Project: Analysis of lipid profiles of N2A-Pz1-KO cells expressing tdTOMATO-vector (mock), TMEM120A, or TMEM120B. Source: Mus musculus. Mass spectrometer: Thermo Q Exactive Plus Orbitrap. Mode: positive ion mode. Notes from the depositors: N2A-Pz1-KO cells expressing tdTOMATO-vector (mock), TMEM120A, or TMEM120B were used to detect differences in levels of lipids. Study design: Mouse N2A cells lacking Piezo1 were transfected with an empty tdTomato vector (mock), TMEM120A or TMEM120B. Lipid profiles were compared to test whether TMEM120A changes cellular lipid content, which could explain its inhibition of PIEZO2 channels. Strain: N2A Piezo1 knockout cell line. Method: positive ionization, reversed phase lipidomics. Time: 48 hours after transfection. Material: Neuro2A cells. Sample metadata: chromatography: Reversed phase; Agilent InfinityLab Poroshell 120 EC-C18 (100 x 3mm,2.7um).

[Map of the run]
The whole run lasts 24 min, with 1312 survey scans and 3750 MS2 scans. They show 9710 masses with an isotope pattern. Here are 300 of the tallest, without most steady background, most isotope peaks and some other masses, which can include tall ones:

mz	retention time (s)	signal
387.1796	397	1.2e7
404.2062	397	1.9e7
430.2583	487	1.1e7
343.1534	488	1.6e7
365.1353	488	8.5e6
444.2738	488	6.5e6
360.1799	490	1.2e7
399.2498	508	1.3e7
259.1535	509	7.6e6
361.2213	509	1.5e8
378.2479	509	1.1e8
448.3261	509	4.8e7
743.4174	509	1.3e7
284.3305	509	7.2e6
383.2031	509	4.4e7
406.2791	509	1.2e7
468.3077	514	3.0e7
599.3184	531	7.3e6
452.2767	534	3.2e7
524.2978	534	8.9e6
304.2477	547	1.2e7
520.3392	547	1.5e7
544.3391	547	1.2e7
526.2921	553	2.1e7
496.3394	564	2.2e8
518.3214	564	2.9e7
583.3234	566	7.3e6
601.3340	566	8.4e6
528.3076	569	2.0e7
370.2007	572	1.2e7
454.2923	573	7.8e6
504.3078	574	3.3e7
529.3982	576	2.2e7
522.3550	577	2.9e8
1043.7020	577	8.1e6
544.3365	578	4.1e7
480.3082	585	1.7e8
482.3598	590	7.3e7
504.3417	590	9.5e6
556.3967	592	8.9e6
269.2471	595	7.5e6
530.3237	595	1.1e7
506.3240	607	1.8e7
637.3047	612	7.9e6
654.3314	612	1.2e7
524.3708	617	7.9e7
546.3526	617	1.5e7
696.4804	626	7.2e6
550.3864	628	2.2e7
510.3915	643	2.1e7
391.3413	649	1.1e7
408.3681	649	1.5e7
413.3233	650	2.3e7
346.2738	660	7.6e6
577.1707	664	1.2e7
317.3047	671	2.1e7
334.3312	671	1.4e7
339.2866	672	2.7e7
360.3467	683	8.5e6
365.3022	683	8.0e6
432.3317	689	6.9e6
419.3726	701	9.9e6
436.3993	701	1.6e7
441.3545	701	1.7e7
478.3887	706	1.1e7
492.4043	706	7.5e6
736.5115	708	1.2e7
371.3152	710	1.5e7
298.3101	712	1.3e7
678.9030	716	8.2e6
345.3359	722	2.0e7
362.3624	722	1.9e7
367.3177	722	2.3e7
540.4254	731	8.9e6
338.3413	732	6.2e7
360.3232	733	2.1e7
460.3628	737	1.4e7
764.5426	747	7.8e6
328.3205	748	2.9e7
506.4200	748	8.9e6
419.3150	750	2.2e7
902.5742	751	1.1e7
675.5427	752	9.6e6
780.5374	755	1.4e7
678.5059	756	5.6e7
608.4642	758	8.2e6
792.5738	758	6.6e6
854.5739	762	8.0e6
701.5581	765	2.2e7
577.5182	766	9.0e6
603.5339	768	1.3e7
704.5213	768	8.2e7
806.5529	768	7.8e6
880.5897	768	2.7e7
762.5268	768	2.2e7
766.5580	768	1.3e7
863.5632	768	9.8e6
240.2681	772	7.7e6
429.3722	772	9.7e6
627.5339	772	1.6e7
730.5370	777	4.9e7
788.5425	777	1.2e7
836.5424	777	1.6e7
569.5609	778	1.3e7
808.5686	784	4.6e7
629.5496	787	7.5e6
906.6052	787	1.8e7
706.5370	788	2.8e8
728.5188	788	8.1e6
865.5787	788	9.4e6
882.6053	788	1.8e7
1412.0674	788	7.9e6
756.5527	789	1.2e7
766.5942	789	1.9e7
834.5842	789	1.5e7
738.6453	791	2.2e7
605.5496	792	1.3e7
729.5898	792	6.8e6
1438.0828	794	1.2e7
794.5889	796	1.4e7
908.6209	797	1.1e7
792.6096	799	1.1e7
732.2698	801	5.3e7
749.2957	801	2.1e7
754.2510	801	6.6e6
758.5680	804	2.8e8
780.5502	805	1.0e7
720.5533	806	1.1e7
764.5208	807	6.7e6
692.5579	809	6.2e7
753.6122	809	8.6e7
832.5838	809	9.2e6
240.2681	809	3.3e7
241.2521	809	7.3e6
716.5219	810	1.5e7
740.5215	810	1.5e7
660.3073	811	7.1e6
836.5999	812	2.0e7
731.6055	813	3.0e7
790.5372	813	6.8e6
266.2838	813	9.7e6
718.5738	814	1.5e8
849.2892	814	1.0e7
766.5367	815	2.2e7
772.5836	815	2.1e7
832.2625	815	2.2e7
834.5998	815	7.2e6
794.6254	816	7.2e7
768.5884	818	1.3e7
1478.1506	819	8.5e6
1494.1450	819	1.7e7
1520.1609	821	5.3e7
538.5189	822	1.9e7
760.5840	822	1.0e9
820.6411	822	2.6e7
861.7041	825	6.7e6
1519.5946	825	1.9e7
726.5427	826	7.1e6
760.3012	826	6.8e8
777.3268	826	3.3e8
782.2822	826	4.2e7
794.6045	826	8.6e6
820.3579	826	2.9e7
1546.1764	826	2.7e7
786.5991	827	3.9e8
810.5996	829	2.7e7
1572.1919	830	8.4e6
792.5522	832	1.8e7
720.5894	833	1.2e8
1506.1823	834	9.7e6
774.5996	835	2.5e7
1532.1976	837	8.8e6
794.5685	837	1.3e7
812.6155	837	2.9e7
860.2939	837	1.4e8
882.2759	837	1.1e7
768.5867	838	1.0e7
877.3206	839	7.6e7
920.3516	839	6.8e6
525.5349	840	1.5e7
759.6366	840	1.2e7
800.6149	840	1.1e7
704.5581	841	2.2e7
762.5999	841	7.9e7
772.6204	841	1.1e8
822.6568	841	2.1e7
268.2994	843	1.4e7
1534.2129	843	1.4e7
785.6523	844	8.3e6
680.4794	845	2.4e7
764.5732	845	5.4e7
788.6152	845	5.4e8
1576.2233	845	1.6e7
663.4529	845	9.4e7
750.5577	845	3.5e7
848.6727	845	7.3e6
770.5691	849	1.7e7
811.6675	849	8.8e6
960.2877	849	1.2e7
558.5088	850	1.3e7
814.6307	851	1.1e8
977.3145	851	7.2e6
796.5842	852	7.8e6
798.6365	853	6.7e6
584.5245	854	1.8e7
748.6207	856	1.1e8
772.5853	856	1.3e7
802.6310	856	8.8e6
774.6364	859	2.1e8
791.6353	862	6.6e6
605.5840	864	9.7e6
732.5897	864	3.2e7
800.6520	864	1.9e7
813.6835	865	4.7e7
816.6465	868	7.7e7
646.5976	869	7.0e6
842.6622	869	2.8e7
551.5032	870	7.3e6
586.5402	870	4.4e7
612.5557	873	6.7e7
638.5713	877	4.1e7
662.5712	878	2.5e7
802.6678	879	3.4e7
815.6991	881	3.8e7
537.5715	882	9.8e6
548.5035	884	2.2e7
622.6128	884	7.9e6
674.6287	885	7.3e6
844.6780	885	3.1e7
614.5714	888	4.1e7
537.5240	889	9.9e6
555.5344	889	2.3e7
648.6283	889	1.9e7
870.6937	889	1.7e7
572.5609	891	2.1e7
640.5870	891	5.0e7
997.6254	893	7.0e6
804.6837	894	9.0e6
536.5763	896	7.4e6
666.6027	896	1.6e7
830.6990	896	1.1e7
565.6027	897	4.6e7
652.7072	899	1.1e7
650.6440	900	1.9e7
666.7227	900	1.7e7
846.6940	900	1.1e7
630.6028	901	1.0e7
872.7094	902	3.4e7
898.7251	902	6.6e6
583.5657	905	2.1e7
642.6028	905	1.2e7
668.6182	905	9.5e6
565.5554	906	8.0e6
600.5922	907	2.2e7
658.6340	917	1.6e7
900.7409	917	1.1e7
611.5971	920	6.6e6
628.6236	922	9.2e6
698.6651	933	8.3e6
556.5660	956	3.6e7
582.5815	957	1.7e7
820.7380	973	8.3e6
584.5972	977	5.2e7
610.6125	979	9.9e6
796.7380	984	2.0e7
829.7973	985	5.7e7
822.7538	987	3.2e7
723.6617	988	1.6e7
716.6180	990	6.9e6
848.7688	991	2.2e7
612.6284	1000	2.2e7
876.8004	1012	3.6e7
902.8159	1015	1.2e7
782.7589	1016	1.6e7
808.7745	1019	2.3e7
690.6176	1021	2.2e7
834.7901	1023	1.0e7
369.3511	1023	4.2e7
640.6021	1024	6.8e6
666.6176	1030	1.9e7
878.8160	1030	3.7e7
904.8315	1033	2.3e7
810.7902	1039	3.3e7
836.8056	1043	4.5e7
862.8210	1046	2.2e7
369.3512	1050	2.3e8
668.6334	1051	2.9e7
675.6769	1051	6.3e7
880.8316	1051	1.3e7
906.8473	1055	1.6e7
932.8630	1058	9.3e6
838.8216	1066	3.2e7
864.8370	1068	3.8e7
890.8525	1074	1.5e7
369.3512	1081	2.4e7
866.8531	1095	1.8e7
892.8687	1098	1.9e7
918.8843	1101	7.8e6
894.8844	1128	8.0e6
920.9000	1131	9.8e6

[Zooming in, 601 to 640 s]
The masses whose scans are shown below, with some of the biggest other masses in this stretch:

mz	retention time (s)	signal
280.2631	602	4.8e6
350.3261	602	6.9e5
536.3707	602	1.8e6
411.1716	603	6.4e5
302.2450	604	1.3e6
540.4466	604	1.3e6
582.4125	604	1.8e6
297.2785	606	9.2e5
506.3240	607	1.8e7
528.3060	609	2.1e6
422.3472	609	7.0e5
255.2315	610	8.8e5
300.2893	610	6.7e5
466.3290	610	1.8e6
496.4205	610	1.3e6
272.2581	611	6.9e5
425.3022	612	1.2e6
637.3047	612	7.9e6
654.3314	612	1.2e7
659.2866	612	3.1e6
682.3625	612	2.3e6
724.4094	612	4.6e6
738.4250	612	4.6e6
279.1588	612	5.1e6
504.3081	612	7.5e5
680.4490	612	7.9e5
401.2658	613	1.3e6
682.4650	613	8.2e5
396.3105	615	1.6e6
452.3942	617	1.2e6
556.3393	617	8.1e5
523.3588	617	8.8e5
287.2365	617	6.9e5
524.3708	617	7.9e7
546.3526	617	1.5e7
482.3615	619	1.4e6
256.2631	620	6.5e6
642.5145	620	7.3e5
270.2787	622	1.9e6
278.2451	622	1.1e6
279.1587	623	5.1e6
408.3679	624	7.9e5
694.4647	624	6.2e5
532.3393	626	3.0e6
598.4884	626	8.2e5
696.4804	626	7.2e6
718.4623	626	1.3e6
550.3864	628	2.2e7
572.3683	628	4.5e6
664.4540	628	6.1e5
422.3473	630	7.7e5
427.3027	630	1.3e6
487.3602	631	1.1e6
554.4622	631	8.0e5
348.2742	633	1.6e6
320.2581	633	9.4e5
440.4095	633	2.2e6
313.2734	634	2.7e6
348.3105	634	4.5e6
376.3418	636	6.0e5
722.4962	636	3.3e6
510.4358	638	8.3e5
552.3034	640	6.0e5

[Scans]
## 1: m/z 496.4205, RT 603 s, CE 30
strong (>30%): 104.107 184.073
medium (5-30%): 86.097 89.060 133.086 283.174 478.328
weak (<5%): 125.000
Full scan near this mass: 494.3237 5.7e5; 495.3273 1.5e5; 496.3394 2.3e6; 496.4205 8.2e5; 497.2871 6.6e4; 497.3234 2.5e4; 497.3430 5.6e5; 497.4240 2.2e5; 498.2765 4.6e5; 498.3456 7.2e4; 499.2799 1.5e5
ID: Small ions: 133.086 C6H13O3+, 104.107 C5H14NO+, 89.060 C4H9O2+, 86.097 C5H12N+. No confident formula. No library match. The spectrum may be mixed.

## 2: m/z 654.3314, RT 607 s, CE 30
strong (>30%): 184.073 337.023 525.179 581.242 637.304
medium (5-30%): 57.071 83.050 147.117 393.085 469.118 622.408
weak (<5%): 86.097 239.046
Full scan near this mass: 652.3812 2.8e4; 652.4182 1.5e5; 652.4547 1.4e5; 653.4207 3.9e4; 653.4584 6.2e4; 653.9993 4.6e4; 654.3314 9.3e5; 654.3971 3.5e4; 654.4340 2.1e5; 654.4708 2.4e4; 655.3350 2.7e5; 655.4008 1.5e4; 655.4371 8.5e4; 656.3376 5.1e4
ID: Best ion formula, uncertain: C33H54NO8P2+.

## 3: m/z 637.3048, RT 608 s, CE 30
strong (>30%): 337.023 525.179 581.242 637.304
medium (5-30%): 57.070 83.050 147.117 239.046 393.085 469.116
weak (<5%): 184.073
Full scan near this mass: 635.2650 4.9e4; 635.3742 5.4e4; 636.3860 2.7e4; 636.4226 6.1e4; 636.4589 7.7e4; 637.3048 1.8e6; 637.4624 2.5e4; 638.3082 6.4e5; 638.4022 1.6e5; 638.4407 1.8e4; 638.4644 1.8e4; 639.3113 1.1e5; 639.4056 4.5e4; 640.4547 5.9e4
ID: Comes out with scan 2, and the two masses fit one molecule, C33H50O8P2, as [M+NH4]+ there and [M+H]+ here. The ion is then C33H51O8P2+.

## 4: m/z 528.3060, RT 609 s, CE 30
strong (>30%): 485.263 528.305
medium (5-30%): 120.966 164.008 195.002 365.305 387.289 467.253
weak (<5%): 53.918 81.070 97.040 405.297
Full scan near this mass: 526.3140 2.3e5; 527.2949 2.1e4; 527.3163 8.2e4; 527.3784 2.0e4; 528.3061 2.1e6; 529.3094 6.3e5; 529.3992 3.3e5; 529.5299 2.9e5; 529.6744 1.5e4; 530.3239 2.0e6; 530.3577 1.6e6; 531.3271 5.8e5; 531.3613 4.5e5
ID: Losses from the precursor: C2H8NO4P to 387.289. Composition C25H48NNaO7P+; not identified further.

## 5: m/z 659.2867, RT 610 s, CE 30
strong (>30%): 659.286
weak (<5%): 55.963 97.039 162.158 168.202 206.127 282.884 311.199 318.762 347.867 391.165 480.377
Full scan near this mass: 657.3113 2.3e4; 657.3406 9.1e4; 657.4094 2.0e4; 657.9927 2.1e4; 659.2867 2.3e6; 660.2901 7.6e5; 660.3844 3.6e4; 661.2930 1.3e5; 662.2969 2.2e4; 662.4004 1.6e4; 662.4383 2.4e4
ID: Appears at about the same time as scan 2, and the two masses fit one molecule, C33H50O8P2, as [M+NH4]+ there and [M+Na]+ here. That would make the ion C33H50NaO8P2+.

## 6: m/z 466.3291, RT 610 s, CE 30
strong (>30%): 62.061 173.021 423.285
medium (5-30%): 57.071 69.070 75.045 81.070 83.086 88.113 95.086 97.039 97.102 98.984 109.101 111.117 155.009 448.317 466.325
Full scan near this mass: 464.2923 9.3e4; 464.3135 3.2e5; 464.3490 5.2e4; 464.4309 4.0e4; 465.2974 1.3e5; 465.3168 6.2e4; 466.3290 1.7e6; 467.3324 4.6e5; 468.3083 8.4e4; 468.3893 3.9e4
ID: Likely formula C23H48NO6P ([M+H]+, ion C23H49NO6P+). Confidence 0.96. Class: Glycerophospholipids.

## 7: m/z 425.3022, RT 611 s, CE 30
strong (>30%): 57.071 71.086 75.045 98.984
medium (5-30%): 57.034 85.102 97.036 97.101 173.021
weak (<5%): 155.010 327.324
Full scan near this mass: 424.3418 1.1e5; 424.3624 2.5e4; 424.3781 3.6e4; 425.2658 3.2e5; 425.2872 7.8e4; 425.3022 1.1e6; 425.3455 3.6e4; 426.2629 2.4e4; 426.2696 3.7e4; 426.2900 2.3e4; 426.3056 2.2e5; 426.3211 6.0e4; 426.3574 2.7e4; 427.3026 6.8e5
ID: Peaks explained: 98.984 H4O4P+, 75.045 C3H7O2+, 71.086 C5H11+, 57.071 C4H9+. A weak lead: LPA O-18:0, C21H45O6P, [M+H]+. Confidence 0.52.

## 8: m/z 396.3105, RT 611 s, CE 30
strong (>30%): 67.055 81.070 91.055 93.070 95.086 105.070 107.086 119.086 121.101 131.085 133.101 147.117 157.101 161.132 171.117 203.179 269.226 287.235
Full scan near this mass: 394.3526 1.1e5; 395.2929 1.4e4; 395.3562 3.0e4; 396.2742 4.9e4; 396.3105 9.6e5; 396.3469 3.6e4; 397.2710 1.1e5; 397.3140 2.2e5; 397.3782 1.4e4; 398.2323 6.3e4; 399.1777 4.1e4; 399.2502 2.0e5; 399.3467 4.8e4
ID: Assigned product ions: 203.179 C15H23+, 119.086 C9H11+, 105.070 C8H9+, 95.086 C7H11+. Composition C23H42NO4+; not identified further. Confidence 1.00.

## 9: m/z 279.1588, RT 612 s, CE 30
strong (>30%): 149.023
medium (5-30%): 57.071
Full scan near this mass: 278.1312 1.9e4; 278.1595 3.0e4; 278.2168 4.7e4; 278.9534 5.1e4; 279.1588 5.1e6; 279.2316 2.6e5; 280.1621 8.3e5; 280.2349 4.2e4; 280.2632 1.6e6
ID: Assigned ions: 149.023 C8H5O3+, 57.071 C4H9+. Likely formula C16H22O4 ([M+H]+, ion C16H23O4+). Confidence 1.00. Class: Benzene and substituted derivatives.

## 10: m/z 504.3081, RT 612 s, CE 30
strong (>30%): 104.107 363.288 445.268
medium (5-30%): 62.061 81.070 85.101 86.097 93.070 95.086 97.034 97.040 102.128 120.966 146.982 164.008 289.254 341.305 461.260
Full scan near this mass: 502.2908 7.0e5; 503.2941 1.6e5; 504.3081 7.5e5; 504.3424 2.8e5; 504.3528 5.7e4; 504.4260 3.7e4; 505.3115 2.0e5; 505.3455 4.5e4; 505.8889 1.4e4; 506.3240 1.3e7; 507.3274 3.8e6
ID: Best ion formula, uncertain: C25H47NO7P+.

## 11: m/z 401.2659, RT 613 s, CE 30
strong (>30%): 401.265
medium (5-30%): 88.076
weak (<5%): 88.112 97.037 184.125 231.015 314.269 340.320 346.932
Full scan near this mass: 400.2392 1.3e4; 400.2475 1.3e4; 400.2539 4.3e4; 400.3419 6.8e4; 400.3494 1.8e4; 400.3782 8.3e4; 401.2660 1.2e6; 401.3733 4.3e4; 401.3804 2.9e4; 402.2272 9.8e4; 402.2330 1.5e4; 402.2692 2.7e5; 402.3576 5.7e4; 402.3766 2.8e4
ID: Composition C23H38NaO4+; not identified further. Another ion of the same compound would help confirm this.

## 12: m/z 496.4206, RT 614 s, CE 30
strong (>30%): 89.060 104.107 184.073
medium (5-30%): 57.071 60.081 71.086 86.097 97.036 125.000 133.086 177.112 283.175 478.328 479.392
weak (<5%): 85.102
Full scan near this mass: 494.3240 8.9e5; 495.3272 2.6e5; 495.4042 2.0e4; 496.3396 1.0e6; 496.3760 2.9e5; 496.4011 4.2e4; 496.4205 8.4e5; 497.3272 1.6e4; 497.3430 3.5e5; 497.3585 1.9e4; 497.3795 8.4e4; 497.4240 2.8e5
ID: Small ions: 133.086 C6H13O3+, 104.107 C5H14NO+, 89.060 C4H9O2+, 86.097 C5H12N+. No confident formula. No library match. The spectrum may be mixed.

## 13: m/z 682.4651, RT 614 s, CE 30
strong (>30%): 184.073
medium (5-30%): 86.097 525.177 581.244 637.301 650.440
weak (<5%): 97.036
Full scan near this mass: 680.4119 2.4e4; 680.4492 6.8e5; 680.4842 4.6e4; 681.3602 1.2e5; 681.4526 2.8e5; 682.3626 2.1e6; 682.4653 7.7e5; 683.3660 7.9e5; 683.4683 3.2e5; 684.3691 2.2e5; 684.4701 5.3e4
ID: Small ions: 86.097 C5H12N+. No confident formula. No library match. The spectrum may be mixed.

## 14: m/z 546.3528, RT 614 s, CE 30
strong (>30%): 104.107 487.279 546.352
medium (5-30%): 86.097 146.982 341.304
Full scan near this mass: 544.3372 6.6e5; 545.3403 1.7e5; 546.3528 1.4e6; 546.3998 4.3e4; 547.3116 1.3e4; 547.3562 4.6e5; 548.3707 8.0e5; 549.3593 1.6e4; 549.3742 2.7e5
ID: Likely formula C26H54NO7P ([M+Na]+, ion C26H54NNaO7P+). Confidence 0.97. Class: Glycerophospholipids.

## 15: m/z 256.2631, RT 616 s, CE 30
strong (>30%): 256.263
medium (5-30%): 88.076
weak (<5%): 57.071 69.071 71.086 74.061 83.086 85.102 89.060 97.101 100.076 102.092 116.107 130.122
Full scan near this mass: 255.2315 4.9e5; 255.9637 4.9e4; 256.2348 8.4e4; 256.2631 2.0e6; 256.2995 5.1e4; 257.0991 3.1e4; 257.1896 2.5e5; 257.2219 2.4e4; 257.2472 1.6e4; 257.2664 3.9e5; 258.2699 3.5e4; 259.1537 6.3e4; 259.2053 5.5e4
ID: [M+H]+ of C16H33NO; probably Palmitamide, CCCCCCCCCCCCCCCC(N)=O or a near isomer. Confidence 0.88. Class: Fatty Acyls.

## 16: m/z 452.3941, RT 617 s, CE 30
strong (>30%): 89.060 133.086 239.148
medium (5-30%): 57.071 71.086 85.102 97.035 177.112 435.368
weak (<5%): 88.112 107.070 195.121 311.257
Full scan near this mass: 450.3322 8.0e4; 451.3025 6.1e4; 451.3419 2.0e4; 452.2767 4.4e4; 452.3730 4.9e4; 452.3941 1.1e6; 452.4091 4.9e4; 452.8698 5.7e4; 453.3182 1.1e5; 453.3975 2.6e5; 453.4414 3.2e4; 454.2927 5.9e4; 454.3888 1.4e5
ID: Fragment formulas: 85.102 C6H13+, 71.086 C5H11+, 57.071 C4H9+. [M+NH4]+ of C24H50O6; probably CCCCCCCCCCCCCCOCCOCCOCCOCCOCCO or a near isomer. Confidence 0.73. Class: Organooxygen compounds.

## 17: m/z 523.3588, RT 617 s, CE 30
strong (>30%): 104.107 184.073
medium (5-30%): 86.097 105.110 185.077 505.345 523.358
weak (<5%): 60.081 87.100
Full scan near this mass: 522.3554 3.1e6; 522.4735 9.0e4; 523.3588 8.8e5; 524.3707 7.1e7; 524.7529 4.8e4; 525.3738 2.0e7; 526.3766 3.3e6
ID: Composition C26H53NO7P+; not identified further. Confidence 0.98. Class: Glycerophospholipids. The selected precursor is its M+1 isotope peak.

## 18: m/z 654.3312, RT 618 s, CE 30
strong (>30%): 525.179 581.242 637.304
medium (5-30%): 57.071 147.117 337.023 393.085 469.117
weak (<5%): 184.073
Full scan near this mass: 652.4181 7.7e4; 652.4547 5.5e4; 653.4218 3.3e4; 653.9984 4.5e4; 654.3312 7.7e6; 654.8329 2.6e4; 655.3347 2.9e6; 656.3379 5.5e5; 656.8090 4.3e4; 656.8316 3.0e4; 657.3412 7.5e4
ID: Best ion formula, uncertain: C33H54NO8P2+.

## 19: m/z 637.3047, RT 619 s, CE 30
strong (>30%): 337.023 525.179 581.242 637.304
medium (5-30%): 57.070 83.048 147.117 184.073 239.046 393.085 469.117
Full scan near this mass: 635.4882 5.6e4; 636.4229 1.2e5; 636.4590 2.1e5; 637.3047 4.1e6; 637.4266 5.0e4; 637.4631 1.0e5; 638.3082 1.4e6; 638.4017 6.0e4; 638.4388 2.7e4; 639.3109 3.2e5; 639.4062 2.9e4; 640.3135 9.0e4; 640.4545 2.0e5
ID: Elutes with scan 2, and the two masses fit one molecule, C33H50O8P2, as [M+NH4]+ there and [M+H]+ here. So this ion is probably C33H51O8P2+.

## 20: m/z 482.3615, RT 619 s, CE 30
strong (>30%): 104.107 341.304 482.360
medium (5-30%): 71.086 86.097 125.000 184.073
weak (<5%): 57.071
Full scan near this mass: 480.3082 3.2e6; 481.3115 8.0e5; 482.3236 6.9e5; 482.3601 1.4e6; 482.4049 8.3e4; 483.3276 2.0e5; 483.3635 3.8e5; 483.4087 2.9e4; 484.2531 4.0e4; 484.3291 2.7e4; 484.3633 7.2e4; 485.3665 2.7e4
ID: A weak lead: LPC O-16:0, C24H52NO6P, [M+H]+. Confidence 0.62.

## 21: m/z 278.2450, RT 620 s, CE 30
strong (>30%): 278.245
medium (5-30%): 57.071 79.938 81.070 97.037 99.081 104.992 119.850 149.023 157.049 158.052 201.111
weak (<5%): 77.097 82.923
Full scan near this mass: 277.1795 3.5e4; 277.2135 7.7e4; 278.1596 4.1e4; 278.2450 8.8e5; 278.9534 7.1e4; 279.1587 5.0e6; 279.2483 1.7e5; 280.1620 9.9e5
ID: Comes out with scan 15, and together they fit one molecule, C16H33NO, as [M+H]+ there and [M+Na]+ here. So this ion is probably C16H33NNaO+.

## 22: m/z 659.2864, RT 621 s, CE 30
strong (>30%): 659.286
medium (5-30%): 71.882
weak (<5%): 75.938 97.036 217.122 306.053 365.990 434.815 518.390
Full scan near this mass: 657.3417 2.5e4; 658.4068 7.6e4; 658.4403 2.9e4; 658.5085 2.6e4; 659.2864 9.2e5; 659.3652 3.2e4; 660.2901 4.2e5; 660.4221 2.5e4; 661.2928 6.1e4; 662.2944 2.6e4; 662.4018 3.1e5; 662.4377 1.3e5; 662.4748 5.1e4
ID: This mass peaks at the same time as that of scan 2, and the two masses fit one molecule, C33H50O8P2, as [M+NH4]+ there and [M+Na]+ here. So this ion is probably C33H50NaO8P2+.

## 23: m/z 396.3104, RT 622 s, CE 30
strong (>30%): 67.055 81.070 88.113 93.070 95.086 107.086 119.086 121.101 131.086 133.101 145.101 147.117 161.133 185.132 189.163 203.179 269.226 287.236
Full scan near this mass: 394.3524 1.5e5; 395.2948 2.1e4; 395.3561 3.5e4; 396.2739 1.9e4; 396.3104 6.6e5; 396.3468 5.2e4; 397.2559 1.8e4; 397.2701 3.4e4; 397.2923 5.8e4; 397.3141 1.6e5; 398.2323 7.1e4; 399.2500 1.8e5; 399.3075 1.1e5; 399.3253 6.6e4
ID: Composition C23H42NO4+; not identified further. Confidence 1.00.

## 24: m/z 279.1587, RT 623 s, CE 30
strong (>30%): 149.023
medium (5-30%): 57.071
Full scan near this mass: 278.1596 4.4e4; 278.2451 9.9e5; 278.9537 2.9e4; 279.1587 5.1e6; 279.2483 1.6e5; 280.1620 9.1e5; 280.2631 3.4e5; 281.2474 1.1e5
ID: Assigned product ions: 149.023 C8H5O3+, 57.071 C4H9+. Likely formula C16H22O4 ([M+H]+, ion C16H23O4+). Confidence 1.00. Class: Benzene and substituted derivatives.

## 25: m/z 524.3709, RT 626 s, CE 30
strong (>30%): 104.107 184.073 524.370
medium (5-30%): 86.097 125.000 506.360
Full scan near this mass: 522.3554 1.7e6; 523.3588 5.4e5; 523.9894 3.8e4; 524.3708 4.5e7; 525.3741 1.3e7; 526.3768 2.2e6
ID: Comes out with scan 14, and together they fit one molecule, C26H54NO7P, as [M+Na]+ there and [M+H]+ here. Fragments: 184.073 C5H15NO4P+, 125.000 C2H6O4P+, 104.107 C5H14NO+, 86.097 C5H12N+. Lipid: LPC 18:0 (C26H54NO7P, [M+H]+). The spectrum gives chain length, not branching or attachment site.

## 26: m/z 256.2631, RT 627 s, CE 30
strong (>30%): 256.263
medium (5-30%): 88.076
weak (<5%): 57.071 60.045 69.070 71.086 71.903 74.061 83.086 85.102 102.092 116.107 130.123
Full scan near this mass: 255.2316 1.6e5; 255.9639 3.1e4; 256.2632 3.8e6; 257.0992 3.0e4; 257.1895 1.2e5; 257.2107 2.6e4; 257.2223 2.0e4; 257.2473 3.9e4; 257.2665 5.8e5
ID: [M+H]+ of C16H33NO; probably Palmitamide, CCCCCCCCCCCCCCCC(N)=O or a near isomer. Confidence 0.87. Class: Fatty Acyls.

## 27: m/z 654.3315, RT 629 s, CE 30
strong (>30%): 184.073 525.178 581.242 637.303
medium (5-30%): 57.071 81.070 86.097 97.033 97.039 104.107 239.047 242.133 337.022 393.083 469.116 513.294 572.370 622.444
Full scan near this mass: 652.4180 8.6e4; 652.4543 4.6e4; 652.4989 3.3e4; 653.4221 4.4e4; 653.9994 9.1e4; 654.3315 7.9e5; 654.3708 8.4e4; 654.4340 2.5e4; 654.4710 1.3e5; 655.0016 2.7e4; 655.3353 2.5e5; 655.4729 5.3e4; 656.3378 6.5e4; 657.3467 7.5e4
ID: Best ion formula, uncertain: C33H54NO8P2+.

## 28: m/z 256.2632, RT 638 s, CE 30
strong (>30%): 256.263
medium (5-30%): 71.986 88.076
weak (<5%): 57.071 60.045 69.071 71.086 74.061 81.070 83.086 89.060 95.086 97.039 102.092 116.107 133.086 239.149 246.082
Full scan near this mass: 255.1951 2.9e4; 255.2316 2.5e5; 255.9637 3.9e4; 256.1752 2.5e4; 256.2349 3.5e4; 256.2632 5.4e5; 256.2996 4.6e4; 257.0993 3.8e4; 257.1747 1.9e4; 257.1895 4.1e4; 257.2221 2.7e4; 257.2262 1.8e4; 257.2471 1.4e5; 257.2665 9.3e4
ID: Peaks explained: 102.092 C5H12NO+, 88.076 C4H10NO+, 83.086 C6H11+, 74.061 C3H8NO+, 71.086 C5H11+, 57.071 C4H9+. Composition C16H34NO+; not identified further. Confidence 0.97.

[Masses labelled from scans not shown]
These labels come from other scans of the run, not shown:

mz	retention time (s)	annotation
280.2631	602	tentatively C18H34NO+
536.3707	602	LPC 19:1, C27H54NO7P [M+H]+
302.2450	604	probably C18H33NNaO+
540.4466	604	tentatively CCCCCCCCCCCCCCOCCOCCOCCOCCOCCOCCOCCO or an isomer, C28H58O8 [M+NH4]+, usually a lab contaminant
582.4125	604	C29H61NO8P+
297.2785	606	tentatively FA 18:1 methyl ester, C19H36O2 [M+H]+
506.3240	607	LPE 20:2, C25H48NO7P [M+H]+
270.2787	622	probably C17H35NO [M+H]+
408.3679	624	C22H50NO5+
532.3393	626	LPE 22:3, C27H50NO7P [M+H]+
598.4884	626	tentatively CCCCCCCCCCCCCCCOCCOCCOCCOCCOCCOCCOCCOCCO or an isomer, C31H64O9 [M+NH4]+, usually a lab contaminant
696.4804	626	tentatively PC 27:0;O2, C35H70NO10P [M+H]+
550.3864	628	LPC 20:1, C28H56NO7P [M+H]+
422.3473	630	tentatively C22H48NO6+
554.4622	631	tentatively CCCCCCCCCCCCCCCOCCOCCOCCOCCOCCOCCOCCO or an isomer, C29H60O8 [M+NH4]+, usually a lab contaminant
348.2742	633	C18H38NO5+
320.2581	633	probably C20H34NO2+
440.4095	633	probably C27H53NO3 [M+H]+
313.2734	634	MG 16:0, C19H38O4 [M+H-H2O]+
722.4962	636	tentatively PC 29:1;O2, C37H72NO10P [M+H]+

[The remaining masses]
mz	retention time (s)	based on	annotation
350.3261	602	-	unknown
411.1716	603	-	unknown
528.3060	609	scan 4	probably C25H48NNaO7P+
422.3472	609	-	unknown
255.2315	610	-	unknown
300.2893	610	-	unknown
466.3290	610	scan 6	probably C23H48NO6P [M+H]+
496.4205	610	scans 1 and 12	unknown
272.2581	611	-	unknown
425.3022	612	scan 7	tentatively LPA O-18:0, C21H45O6P [M+H]+
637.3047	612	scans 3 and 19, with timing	probably [M+H]+ of the molecule that gives 654.3314 (tentatively C33H50O8P2)
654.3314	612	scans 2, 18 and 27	tentatively C33H54NO8P2+, which with 637.3047 and 659.2866 fits [M+NH4]+ of C33H50O8P2
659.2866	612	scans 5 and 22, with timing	probably [M+Na]+ of the molecule that gives 654.3314 (tentatively C33H50O8P2)
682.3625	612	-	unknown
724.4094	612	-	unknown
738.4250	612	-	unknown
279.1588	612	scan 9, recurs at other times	probably C16H22O4 [M+H]+ (perhaps background, or a peak's tail)
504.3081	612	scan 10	tentatively C25H47NO7P+
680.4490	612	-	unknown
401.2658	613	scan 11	probably C23H38NaO4+
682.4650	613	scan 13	unknown
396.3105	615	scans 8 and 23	C23H42NO4+
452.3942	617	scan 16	likely CCCCCCCCCCCCCCOCCOCCOCCOCCOCCO or an isomer, C24H50O6 [M+NH4]+, usually a lab contaminant
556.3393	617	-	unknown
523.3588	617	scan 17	perhaps an isotope peak of C26H53NO7P+
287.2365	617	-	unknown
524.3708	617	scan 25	LPC 18:0, C26H54NO7P [M+H]+
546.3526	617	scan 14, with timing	probably [M+Na]+ of the molecule that gives 524.3708 (LPC 18:0)
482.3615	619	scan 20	tentatively LPC O-16:0, C24H52NO6P [M+H]+
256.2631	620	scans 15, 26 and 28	likely Palmitamide or an isomer, C16H33NO [M+H]+, usually a lab contaminant
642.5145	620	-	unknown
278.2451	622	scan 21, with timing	probably [M+Na]+ of the molecule that gives 256.2631 (likely Palmitamide or an isomer), usually a lab contaminant
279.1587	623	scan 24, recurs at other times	probably C16H22O4 [M+H]+ (perhaps background, or a peak's tail)
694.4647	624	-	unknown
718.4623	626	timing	probably [M+Na]+ of the molecule that gives 696.4804 (tentatively PC 27:0;O2)
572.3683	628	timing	probably [M+Na]+ of the molecule that gives 550.3864 (LPC 20:1)
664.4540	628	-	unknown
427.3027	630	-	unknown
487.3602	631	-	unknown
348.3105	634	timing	probably [M+NH4]+ of the molecule that gives 313.2734 (MG 16:0)
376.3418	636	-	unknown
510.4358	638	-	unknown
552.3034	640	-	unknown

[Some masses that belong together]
- At 612 s, 3 masses probably come from one molecule, C33H50O8P2: 654.3314 [M+NH4]+, 637.3047 [M+H]+ and 659.2866 [M+Na]+.
- At 617 s, 2 masses probably come from one molecule, LPC 18:0 (C26H54NO7P): 524.3708 [M+H]+ and 546.3526 [M+Na]+.
- At 620 s, 2 masses probably come from one molecule, likely Palmitamide or an isomer (C16H33NO), usually a lab contaminant: 256.2631 [M+H]+ and 278.2451 [M+Na]+.
- At 626 s, 2 masses probably come from one molecule, tentatively PC 27:0;O2 (C35H70NO10P): 696.4804 [M+H]+ and 718.4623 [M+Na]+.
- At 628 s, 2 masses probably come from one molecule, LPC 20:1 (C28H56NO7P): 550.3864 [M+H]+ and 572.3683 [M+Na]+.
- At 634 s, 2 masses probably come from one molecule, MG 16:0 (C19H38O4): 313.2734 [M+H-H2O]+ and 348.3105 [M+NH4]+.